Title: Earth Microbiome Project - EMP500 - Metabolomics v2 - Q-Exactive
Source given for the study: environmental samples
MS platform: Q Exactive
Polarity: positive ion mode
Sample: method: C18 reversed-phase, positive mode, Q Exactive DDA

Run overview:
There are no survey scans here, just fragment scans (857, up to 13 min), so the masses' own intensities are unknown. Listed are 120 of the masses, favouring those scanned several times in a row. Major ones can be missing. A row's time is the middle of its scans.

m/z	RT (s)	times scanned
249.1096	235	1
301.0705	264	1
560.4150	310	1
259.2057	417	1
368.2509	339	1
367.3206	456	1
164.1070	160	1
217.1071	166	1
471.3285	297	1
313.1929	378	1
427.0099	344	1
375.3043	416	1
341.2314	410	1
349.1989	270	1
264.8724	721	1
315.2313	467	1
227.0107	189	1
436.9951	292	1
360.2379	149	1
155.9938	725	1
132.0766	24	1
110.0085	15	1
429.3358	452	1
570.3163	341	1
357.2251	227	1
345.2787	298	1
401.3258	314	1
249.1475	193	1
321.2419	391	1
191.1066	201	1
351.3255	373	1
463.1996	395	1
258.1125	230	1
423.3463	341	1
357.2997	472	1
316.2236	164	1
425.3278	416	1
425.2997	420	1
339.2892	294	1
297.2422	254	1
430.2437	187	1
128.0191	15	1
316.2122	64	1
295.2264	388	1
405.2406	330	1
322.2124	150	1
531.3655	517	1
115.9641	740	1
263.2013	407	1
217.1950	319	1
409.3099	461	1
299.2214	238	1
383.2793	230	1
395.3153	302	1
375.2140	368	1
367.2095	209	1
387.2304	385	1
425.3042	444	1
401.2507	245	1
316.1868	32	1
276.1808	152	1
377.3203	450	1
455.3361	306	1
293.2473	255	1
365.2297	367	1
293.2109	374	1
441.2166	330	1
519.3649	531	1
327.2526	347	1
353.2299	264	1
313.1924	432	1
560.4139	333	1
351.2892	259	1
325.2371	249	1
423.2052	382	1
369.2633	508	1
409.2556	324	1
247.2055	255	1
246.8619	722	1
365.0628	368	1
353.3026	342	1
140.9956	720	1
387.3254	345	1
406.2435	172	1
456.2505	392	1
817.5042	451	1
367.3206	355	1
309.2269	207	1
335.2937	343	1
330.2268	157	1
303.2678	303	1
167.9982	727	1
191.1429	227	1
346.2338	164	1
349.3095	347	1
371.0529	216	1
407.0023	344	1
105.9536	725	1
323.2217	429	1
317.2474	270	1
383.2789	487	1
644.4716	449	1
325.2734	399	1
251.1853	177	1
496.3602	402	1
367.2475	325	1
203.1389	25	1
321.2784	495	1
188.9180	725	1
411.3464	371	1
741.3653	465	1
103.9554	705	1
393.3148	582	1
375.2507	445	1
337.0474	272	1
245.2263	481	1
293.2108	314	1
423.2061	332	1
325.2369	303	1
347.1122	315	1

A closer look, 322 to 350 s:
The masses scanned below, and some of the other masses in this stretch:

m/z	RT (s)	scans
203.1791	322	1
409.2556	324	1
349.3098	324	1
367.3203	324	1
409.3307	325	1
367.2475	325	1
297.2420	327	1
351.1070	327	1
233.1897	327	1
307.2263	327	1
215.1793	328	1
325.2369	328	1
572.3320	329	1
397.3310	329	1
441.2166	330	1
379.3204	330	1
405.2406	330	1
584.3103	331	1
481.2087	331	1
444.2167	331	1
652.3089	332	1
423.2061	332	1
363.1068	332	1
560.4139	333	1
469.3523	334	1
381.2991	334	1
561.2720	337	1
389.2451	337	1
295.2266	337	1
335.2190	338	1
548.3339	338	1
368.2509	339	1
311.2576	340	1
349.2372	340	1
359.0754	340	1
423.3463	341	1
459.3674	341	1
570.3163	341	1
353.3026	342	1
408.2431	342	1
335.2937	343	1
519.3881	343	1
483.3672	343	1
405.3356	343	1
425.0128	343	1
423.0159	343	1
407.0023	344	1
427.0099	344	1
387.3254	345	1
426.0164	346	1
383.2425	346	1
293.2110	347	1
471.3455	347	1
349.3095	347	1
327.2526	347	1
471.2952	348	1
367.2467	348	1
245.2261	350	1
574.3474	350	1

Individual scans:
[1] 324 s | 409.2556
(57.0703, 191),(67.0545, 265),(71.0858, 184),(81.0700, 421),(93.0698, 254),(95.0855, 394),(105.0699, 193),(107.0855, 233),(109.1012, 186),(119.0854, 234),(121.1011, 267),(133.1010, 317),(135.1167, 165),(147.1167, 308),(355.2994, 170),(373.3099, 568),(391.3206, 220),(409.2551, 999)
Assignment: C21H38NaO6+; most likely C21H38O6 as [M+Na]+. No structure assigned. Confidence 0.74.
Fragment ions: m/z 57.0703 C4H9+ | m/z 67.0545 C5H7+ | m/z 71.0858 C5H11+ | m/z 81.0700 C6H9+ | m/z 93.0698 C7H9+ | m/z 95.0855 C7H11+ | m/z 105.0699 C8H9+ | m/z 107.0855 C8H11+ | m/z 109.1012 C8H13+ | m/z 119.0854 C9H11+ | m/z 409.2551 C21H38NaO6+ precursor

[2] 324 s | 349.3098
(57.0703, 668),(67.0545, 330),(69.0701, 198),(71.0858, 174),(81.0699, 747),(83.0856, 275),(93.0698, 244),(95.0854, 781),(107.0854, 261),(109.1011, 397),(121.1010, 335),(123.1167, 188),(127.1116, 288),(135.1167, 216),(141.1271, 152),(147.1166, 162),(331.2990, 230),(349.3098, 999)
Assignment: Ion formula C23H41O2+; adduct and structure open. Confidence 1.00.
Fragment ions: m/z 57.0703 C4H9+ | m/z 67.0545 C5H7+ | m/z 69.0701 C5H9+ | m/z 71.0858 C5H11+ | m/z 81.0699 C6H9+ | m/z 83.0856 C6H11+ | m/z 93.0698 C7H9+ | m/z 95.0854 C7H11+ | m/z 107.0854 C8H11+ | m/z 109.1011 C8H13+ | m/z 127.1116 C8H15O+ | m/z 141.1271 C9H17O+ | m/z 331.2990 C23H39O+ (loss of H2O) | m/z 349.3098 C23H41O2+ precursor

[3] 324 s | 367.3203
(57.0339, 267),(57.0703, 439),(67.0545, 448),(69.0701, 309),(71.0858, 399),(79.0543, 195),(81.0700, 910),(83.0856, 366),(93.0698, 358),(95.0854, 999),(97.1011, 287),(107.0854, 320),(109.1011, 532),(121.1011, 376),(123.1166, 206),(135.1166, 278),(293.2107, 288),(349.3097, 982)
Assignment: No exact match. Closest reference: FA 22:1 ([M+H]+ 339.3258), shifted by +27.9949 (+CO). That gives C23H42O3 ([M+H]+). The link is tentative.
Fragment ions: m/z 57.0339 C3H5O+ | m/z 57.0703 C4H9+ | m/z 67.0545 C5H7+ | m/z 69.0701 C5H9+ | m/z 71.0858 C5H11+ | m/z 79.0543 C6H7+ | m/z 81.0700 C6H9+ | m/z 83.0856 C6H11+ | m/z 93.0698 C7H9+ | m/z 95.0854 C7H11+ | m/z 97.1011 C7H13+ | m/z 107.0854 C8H11+ | m/z 109.1011 C8H13+ | m/z 349.3097 C23H41O2+ (loss of H2O)

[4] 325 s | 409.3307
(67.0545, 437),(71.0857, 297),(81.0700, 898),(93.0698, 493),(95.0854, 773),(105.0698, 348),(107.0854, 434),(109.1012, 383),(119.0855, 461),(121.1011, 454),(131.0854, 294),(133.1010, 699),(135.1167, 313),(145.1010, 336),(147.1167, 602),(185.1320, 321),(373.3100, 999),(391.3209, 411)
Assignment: Tentatively the lipid MG 22:3 (C25H44O4, [M+H]+). Confidence 0.62.
Fragment ions: m/z 67.0545 C5H7+ | m/z 71.0857 C5H11+ | m/z 81.0700 C6H9+ | m/z 93.0698 C7H9+ | m/z 95.0854 C7H11+ | m/z 105.0698 C8H9+ | m/z 107.0854 C8H11+ | m/z 109.1012 C8H13+ | m/z 119.0855 C9H11+ | m/z 185.1320 C14H17+ | m/z 373.3100 C25H41O2+ (loss of 2 H2O) | m/z 391.3209 C25H43O3+ (loss of H2O)

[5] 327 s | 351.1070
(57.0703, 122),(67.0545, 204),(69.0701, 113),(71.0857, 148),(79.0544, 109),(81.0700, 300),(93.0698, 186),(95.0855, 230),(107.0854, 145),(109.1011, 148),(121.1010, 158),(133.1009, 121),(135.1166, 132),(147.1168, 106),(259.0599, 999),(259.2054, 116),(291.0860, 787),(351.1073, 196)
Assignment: C17H19O8+; most likely C17H18O8 as [M+H]+. No structure assigned. Confidence 0.85.
Fragment ions: m/z 57.0703 C4H9+ | m/z 67.0545 C5H7+ | m/z 69.0701 C5H9+ | m/z 71.0857 C5H11+ | m/z 79.0544 C6H7+ | m/z 81.0700 C6H9+ | m/z 93.0698 C7H9+ | m/z 95.0855 C7H11+ | m/z 107.0854 C8H11+ | m/z 109.1011 C8H13+ | m/z 259.0599 C14H11O5+ (loss of C3H8O3) | m/z 291.0860 C15H15O6+ (loss of C2H4O2) | m/z 351.1073 C17H19O8+ precursor

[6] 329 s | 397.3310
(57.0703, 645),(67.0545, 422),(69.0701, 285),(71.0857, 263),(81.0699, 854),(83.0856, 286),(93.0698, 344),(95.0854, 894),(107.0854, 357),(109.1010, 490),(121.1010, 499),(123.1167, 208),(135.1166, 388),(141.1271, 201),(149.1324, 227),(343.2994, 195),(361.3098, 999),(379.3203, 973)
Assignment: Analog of FA 22:1; mass difference +58.0055, +C2H2O2. Likely C24H44O4, observed as [M+H]+. The scaffold is a hypothesis.
Fragment ions: m/z 57.0703 C4H9+ | m/z 67.0545 C5H7+ | m/z 69.0701 C5H9+ | m/z 71.0857 C5H11+ | m/z 81.0699 C6H9+ | m/z 83.0856 C6H11+ | m/z 93.0698 C7H9+ | m/z 95.0854 C7H11+ | m/z 107.0854 C8H11+ | m/z 109.1010 C8H13+ | m/z 141.1271 C9H17O+ | m/z 149.1324 C11H17+ | m/z 361.3098 C24H41O2+ (loss of 2 H2O) | m/z 379.3203 C24H43O3+ (loss of H2O)

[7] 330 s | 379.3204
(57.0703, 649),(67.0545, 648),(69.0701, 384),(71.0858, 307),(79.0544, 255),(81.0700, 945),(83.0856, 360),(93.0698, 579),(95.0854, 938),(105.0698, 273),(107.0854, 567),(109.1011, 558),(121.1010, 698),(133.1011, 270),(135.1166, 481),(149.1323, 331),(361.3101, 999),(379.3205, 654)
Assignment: Appears at about the same time as scan 6, and together they fit one molecule, C24H44O4, as [M+H]+ there and [M+H-H2O]+ here. So this ion is probably C24H43O3+.
Fragment ions: m/z 57.0703 C4H9+ | m/z 67.0545 C5H7+ | m/z 69.0701 C5H9+ | m/z 71.0858 C5H11+ | m/z 79.0544 C6H7+ | m/z 81.0700 C6H9+ | m/z 83.0856 C6H11+ | m/z 93.0698 C7H9+ | m/z 95.0854 C7H11+ | m/z 105.0698 C8H9+ | m/z 107.0854 C8H11+ | m/z 109.1011 C8H13+ | m/z 149.1323 C11H17+ | m/z 361.3101 C24H41O2+ (loss of H2O) | m/z 379.3205 C24H43O3+ precursor

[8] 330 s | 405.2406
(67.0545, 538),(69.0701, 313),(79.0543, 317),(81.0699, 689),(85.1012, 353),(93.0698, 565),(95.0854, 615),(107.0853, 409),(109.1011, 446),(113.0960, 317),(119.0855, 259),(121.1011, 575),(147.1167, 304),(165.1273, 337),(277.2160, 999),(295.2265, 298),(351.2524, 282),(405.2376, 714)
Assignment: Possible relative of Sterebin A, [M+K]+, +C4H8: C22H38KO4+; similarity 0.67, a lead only. Small ions: 165.1273 C11H17O+, 119.0855 C9H11+, 113.0960 C7H13O+, 109.1011 C8H13+, 107.0853 C8H11+, 95.0854 C7H11+, 93.0698 C7H9+, 85.1012 C6H13+, 81.0699 C6H9+, 79.0543 C6H7+, 69.0701 C5H9+, 67.0545 C5H7+.

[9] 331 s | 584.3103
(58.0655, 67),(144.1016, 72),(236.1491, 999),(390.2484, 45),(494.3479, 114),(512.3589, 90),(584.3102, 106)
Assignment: Ranked ion formulas (unconfirmed): C28H52KNO7P+ 0.43. Small ions: 144.1016 C7H14NO2+, 58.0655 C3H8N+.

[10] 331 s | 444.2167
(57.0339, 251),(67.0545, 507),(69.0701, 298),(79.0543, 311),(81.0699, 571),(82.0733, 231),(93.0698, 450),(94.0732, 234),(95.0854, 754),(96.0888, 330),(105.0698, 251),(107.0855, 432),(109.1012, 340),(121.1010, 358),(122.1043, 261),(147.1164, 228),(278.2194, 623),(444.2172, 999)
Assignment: Small ions: 109.1012 C8H13+, 107.0855 C8H11+, 105.0698 C8H9+, 95.0854 C7H11+, 93.0698 C7H9+, 81.0699 C6H9+, 79.0543 C6H7+, 69.0701 C5H9+, 67.0545 C5H7+, 57.0339 C3H5O+.

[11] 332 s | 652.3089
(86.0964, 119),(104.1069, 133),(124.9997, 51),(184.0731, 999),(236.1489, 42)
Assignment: Ranked ion formulas (unconfirmed): C29H51NO13P+ 0.58; C34H47NNaO10+ 0.34. If C29H51NO13P+: fragment formulas: 236.1489 C10H22NO5+, 184.0731 C5H15NO4P+, 124.9997 C2H6O4P+, 104.1069 C5H14NO+, 86.0964 C5H12N+.

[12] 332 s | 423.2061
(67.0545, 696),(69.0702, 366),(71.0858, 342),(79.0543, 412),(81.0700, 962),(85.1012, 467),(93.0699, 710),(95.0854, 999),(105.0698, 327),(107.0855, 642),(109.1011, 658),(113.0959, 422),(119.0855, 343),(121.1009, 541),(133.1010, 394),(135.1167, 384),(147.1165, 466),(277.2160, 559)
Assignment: Ranked ion formulas (unconfirmed): C20H31N4O4S+ 0.20; C19H37O6P2+ 0.13. Small ions: 119.0855 C9H11+, 113.0959 C7H13O+, 109.1011 C8H13+, 107.0855 C8H11+, 105.0698 C8H9+, 95.0854 C7H11+, 93.0699 C7H9+, 85.1012 C6H13+, 81.0700 C6H9+, 79.0543 C6H7+, 71.0858 C5H11+, 69.0702 C5H9+, 67.0545 C5H7+.

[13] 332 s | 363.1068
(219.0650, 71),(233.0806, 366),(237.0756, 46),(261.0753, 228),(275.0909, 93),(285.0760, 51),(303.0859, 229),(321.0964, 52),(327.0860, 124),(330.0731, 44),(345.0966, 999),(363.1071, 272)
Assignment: C18H19O8+; most likely C18H18O8 as [M+H]+. No structure assigned. Confidence 1.00. Likely class: Benzene and substituted derivatives.
Chance of each structure for C18H18O8 [M+H]+: CC(=O)C1=C(O)C(C)(c2c(O)c(C)c(O)c(C(C)=O)c2O)C(=O)C=C1O (13%) | CC(=O)c1c(O)c(C)c(O)c2c1OC1(O)CC(=O)C(C(C)=O)C(=O)C21C (in silico) (12%) | none of these (75%)
Fragment ions: m/z 219.0650 C12H11O4+ | m/z 233.0806 C13H13O4+ | m/z 237.0756 C12H13O5+ | m/z 261.0753 C14H13O5+ | m/z 275.0909 C15H15O5+ (loss of C3H4O3) | m/z 285.0760 C16H13O5+ (loss of C2H6O3) | m/z 303.0859 C16H15O6+ (loss of C2H4O2) | m/z 321.0964 C16H17O7+ (loss of C2H2O) | m/z 327.0860 C18H15O6+ (loss of 2 H2O) | m/z 345.0966 C18H17O7+ (loss of H2O) | m/z 363.1071 C18H19O8+ precursor

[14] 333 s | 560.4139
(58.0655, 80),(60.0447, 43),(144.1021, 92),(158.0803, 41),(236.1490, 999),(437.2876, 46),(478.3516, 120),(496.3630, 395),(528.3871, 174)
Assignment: Ranked ion formulas (unconfirmed): C30H58NO8+ 0.10. Losses from the precursor: CH4O to 528.3871. Small ions: 144.1021 C7H14NO2+, 58.0655 C3H8N+.

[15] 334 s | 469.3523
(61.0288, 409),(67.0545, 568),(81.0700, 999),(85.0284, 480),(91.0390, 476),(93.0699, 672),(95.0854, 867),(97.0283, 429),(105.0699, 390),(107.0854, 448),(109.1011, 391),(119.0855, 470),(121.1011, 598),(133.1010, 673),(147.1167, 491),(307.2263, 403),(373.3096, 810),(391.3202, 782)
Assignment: Ion formula probably C27H49O6+. Confidence 0.82.
Fragment ions: m/z 61.0288 C2H5O2+ | m/z 67.0545 C5H7+ | m/z 81.0700 C6H9+ | m/z 85.0284 C4H5O2+ | m/z 91.0390 C3H7O3+ | m/z 93.0699 C7H9+ | m/z 95.0854 C7H11+ | m/z 97.0283 C5H5O2+ | m/z 105.0699 C8H9+ | m/z 107.0854 C8H11+ | m/z 109.1011 C8H13+ | m/z 119.0855 C9H11+ | m/z 307.2263 C19H31O3+ | m/z 373.3096 C25H41O2+ | m/z 391.3202 C25H43O3+ (loss of C2H6O3)

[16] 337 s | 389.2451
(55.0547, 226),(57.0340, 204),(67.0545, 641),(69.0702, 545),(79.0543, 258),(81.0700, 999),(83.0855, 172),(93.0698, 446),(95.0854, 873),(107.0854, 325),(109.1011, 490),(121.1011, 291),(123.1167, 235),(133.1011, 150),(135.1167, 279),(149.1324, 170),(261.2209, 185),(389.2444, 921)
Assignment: Ranked ion formulas (unconfirmed): C20H38O5P+ 0.17. Small ions: 149.1324 C11H17+, 109.1011 C8H13+, 107.0854 C8H11+, 95.0854 C7H11+, 93.0698 C7H9+, 83.0855 C6H11+, 81.0700 C6H9+, 79.0543 C6H7+, 69.0702 C5H9+, 67.0545 C5H7+, 55.0547 C4H7+.

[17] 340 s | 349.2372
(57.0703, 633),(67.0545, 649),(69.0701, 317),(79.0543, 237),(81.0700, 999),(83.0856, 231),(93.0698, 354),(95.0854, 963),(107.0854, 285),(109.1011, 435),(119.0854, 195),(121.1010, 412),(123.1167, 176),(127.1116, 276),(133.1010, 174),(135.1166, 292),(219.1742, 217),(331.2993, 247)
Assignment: Ion formula C21H33O4+; adduct and structure open. A better scan would help confirm this. Confidence 0.98.
Fragment ions: m/z 57.0703 C4H9+ | m/z 67.0545 C5H7+ | m/z 69.0701 C5H9+ | m/z 79.0543 C6H7+ | m/z 81.0700 C6H9+ | m/z 83.0856 C6H11+ | m/z 93.0698 C7H9+ | m/z 95.0854 C7H11+ | m/z 107.0854 C8H11+ | m/z 109.1011 C8H13+ | m/z 119.0854 C9H11+ | m/z 127.1116 C8H15O+ | m/z 219.1742 C15H23O+

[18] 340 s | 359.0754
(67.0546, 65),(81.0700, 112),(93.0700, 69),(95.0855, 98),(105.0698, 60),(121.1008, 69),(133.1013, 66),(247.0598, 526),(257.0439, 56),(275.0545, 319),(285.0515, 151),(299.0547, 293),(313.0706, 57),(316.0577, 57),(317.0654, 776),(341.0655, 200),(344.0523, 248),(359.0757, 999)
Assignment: C18H15O8+; most likely C18H14O8 as [M+H]+. No structure assigned. Confidence 0.95.
Fragment ions: m/z 67.0546 C5H7+ | m/z 81.0700 C6H9+ | m/z 93.0700 C7H9+ | m/z 105.0698 C8H9+ | m/z 247.0598 C13H11O5+ | m/z 257.0439 C14H9O5+ | m/z 275.0545 C14H11O6+ (loss of C4H4O2) | m/z 299.0547 C16H11O6+ (loss of C2H4O2) | m/z 313.0706 C17H13O6+ (loss of CH2O2) | m/z 317.0654 C16H13O7+ (loss of C2H2O) | m/z 341.0655 C18H13O7+ (loss of H2O) | m/z 344.0523 C17H12O8+• | m/z 359.0757 C18H15O8+ precursor

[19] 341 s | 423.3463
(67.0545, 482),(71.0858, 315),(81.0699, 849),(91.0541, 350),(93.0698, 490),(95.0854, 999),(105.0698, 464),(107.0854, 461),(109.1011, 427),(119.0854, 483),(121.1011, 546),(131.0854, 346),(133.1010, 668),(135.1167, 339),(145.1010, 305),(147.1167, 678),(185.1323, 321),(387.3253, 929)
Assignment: Ion formula C26H47O4+; adduct and structure open. Confidence 0.93.
Fragment ions: m/z 67.0545 C5H7+ | m/z 71.0858 C5H11+ | m/z 81.0699 C6H9+ | m/z 91.0541 C7H7+ | m/z 93.0698 C7H9+ | m/z 95.0854 C7H11+ | m/z 105.0698 C8H9+ | m/z 107.0854 C8H11+ | m/z 109.1011 C8H13+ | m/z 119.0854 C9H11+ | m/z 185.1323 C14H17+ | m/z 387.3253 C26H43O2+ (loss of 2 H2O)

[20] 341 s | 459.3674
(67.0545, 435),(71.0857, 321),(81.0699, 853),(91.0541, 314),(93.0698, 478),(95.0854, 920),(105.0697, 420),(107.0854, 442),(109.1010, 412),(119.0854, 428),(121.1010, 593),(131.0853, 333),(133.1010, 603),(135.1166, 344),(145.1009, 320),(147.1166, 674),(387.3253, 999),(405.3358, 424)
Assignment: Tentatively the lipid FA 26:1;O4 (C26H50O6, [M+H]+). Confidence 0.56.
Fragment ions: m/z 67.0545 C5H7+ | m/z 71.0857 C5H11+ | m/z 81.0699 C6H9+ | m/z 91.0541 C7H7+ | m/z 93.0698 C7H9+ | m/z 95.0854 C7H11+ | m/z 105.0697 C8H9+ | m/z 107.0854 C8H11+ | m/z 109.1010 C8H13+ | m/z 119.0854 C9H11+ | m/z 387.3253 C26H43O2+ | m/z 405.3358 C26H45O3+ (loss of 3 H2O)

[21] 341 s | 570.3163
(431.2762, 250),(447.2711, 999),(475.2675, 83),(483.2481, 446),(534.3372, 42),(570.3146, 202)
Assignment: Ranked ion formulas (unconfirmed): C27H50NNaO8P+ 0.43.

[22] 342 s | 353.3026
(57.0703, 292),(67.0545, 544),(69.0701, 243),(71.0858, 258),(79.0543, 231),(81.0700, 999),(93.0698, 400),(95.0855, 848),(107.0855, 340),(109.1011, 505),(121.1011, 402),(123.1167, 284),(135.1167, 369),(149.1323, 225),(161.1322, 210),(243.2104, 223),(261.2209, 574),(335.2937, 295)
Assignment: Small ions: 149.1323 C11H17+, 109.1011 C8H13+, 107.0855 C8H11+, 95.0855 C7H11+, 93.0698 C7H9+, 81.0700 C6H9+, 79.0543 C6H7+, 71.0858 C5H11+, 69.0701 C5H9+, 67.0545 C5H7+, 57.0703 C4H9+.

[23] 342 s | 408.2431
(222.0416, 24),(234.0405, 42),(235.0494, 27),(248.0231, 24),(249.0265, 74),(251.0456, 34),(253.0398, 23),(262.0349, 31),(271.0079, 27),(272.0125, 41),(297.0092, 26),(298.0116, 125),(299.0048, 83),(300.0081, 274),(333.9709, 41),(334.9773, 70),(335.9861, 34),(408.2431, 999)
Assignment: Unknown.

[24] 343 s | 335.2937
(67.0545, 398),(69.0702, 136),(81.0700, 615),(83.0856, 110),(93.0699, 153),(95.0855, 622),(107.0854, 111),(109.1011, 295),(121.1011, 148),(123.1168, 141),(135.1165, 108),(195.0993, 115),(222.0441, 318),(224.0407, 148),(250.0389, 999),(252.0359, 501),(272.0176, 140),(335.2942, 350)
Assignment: Ion formula C22H39O2+; adduct and structure open. Confidence 0.94.
Fragment ions: m/z 67.0545 C5H7+ | m/z 69.0702 C5H9+ | m/z 81.0700 C6H9+ | m/z 83.0856 C6H11+ | m/z 93.0699 C7H9+ | m/z 95.0855 C7H11+ | m/z 107.0854 C8H11+ | m/z 109.1011 C8H13+ | m/z 335.2942 C22H39O2+ precursor

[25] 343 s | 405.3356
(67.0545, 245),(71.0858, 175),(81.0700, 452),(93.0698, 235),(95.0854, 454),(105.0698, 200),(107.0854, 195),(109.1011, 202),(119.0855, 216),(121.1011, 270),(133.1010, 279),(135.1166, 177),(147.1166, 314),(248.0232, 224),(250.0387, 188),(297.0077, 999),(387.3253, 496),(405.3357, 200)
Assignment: Ion formula C26H45O3+; adduct and structure open. Confidence 0.99.
Fragment ions: m/z 67.0545 C5H7+ | m/z 71.0858 C5H11+ | m/z 81.0700 C6H9+ | m/z 93.0698 C7H9+ | m/z 95.0854 C7H11+ | m/z 105.0698 C8H9+ | m/z 107.0854 C8H11+ | m/z 109.1011 C8H13+ | m/z 119.0855 C9H11+ | m/z 387.3253 C26H43O2+ (loss of H2O) | m/z 405.3357 C26H45O3+ precursor

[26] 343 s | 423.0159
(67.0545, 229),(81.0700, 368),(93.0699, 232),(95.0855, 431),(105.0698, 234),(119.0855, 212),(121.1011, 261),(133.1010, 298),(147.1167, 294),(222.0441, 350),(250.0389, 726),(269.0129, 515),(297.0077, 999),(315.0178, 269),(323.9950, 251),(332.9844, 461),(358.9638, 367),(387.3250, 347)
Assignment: Ion formula probably C17H18Cl3O6+. Another ion of the same compound would help confirm this. Confidence 0.71.
Fragment ions: m/z 67.0545 C5H7+ | m/z 81.0700 C6H9+ | m/z 93.0699 C7H9+ | m/z 95.0855 C7H11+ | m/z 105.0698 C8H9+ | m/z 119.0855 C9H11+ | m/z 222.0441 C12H11ClO2+• | m/z 250.0389 C13H11ClO3+• | m/z 269.0129 C13H11Cl2O2+ | m/z 297.0077 C14H11Cl2O3+ | m/z 315.0178 C14H13Cl2O4+ | m/z 323.9950 C15H10Cl2O4+• | m/z 332.9844 C14H12Cl3O3+ (loss of C3H6O3) | m/z 358.9638 C15H10Cl3O4+

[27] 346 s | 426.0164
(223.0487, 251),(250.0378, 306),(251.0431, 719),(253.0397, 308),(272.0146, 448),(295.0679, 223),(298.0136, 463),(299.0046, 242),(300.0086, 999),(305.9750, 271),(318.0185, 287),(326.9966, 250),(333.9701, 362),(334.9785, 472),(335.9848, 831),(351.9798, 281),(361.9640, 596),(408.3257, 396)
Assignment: No annotation.

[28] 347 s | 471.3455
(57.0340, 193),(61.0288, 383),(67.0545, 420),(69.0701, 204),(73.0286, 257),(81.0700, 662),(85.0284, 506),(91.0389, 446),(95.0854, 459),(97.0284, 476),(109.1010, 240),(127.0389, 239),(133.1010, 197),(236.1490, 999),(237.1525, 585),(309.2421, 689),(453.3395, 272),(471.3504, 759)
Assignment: Small ions: 127.0389 C6H7O3+, 109.1010 C8H13+, 97.0284 C5H5O2+, 95.0854 C7H11+, 91.0389 C3H7O3+, 85.0284 C4H5O2+, 81.0700 C6H9+, 73.0286 C3H5O2+, 69.0701 C5H9+, 67.0545 C5H7+, 61.0288 C2H5O2+, 57.0340 C3H5O+.

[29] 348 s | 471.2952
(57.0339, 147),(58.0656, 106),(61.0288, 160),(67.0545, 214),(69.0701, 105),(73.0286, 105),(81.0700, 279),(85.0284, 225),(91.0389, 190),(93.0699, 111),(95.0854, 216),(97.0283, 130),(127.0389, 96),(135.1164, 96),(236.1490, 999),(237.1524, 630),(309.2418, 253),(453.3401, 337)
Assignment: The ion at 236.1490 would be the monomer if this is a proton-bound dimer. Losses from the precursor: C6H10O5 to 309.2418. Small ions: 127.0389 C6H7O3+, 97.0283 C5H5O2+, 95.0854 C7H11+, 93.0699 C7H9+, 91.0389 C3H7O3+, 85.0284 C4H5O2+, 81.0700 C6H9+, 73.0286 C3H5O2+, 69.0701 C5H9+, 67.0545 C5H7+, 61.0288 C2H5O2+, 58.0656 C3H8N+, 57.0339 C3H5O+.

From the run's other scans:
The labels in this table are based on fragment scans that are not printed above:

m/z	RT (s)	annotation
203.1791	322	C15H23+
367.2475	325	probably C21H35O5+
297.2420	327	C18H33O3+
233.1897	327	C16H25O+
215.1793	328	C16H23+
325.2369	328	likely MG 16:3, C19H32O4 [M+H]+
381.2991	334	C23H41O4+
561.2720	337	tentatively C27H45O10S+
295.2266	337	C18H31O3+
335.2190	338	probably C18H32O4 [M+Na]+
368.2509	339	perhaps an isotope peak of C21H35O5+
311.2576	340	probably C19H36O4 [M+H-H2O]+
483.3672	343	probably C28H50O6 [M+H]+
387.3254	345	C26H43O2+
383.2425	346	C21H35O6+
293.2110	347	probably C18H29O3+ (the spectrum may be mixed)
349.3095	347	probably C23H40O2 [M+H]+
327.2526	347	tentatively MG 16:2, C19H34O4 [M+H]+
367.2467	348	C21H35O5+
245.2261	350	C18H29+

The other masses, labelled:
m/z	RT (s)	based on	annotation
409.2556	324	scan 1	probably C21H38O6 [M+Na]+
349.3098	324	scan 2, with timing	probably [M+H-H2O]+ of the molecule that gives 367.3203 (C23H42O3)
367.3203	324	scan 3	probably C23H42O3 [M+H]+
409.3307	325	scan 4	tentatively MG 22:3, C25H44O4 [M+H]+
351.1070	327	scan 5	probably C17H18O8 [M+H]+
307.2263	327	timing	probably [M+H-H2O]+ of the molecule that gives 325.2369 (likely MG 16:3)
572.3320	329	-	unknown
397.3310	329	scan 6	probably C24H44O4 [M+H]+
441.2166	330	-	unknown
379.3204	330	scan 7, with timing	probably [M+H-H2O]+ of the molecule that gives 397.3310 (C24H44O4)
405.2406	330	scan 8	unknown
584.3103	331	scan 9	unknown
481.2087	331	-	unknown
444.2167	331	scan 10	unknown
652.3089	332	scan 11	unknown
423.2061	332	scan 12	unknown
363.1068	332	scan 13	probably C18H18O8 [M+H]+
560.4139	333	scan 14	unknown
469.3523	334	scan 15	tentatively C27H49O6+
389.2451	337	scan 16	unknown
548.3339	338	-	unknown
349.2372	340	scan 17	probably C21H33O4+
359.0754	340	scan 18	probably C18H14O8 [M+H]+
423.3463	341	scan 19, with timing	probably [M+H-2H2O]+ of the molecule that gives 459.3674 (tentatively FA 26:1;O4)
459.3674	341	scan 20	tentatively FA 26:1;O4, C26H50O6 [M+H]+
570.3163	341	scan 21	unknown
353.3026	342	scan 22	unknown
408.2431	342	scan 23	unknown
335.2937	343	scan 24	C22H39O2+
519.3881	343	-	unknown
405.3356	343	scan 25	C26H45O3+
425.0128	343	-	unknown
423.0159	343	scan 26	tentatively C17H18Cl3O6+
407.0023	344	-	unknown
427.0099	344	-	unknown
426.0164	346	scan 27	unknown
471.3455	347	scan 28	unknown
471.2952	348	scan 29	unknown
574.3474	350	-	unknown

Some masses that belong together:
- At 324 s, 2 masses probably come from one molecule, C23H42O3: 367.3203 [M+H]+ and 349.3098 [M+H-H2O]+.
- At 328 s, 2 masses probably come from one molecule, likely MG 16:3 (C19H32O4): 325.2369 [M+H]+ and 307.2263 [M+H-H2O]+.
- At 329 s, 2 masses probably come from one molecule, C24H44O4: 397.3310 [M+H]+ and 379.3204 [M+H-H2O]+.
- At 341 s, 2 masses probably come from one molecule, tentatively FA 26:1;O4 (C26H50O6): 459.3674 [M+H]+ and 423.3463 [M+H-2H2O]+.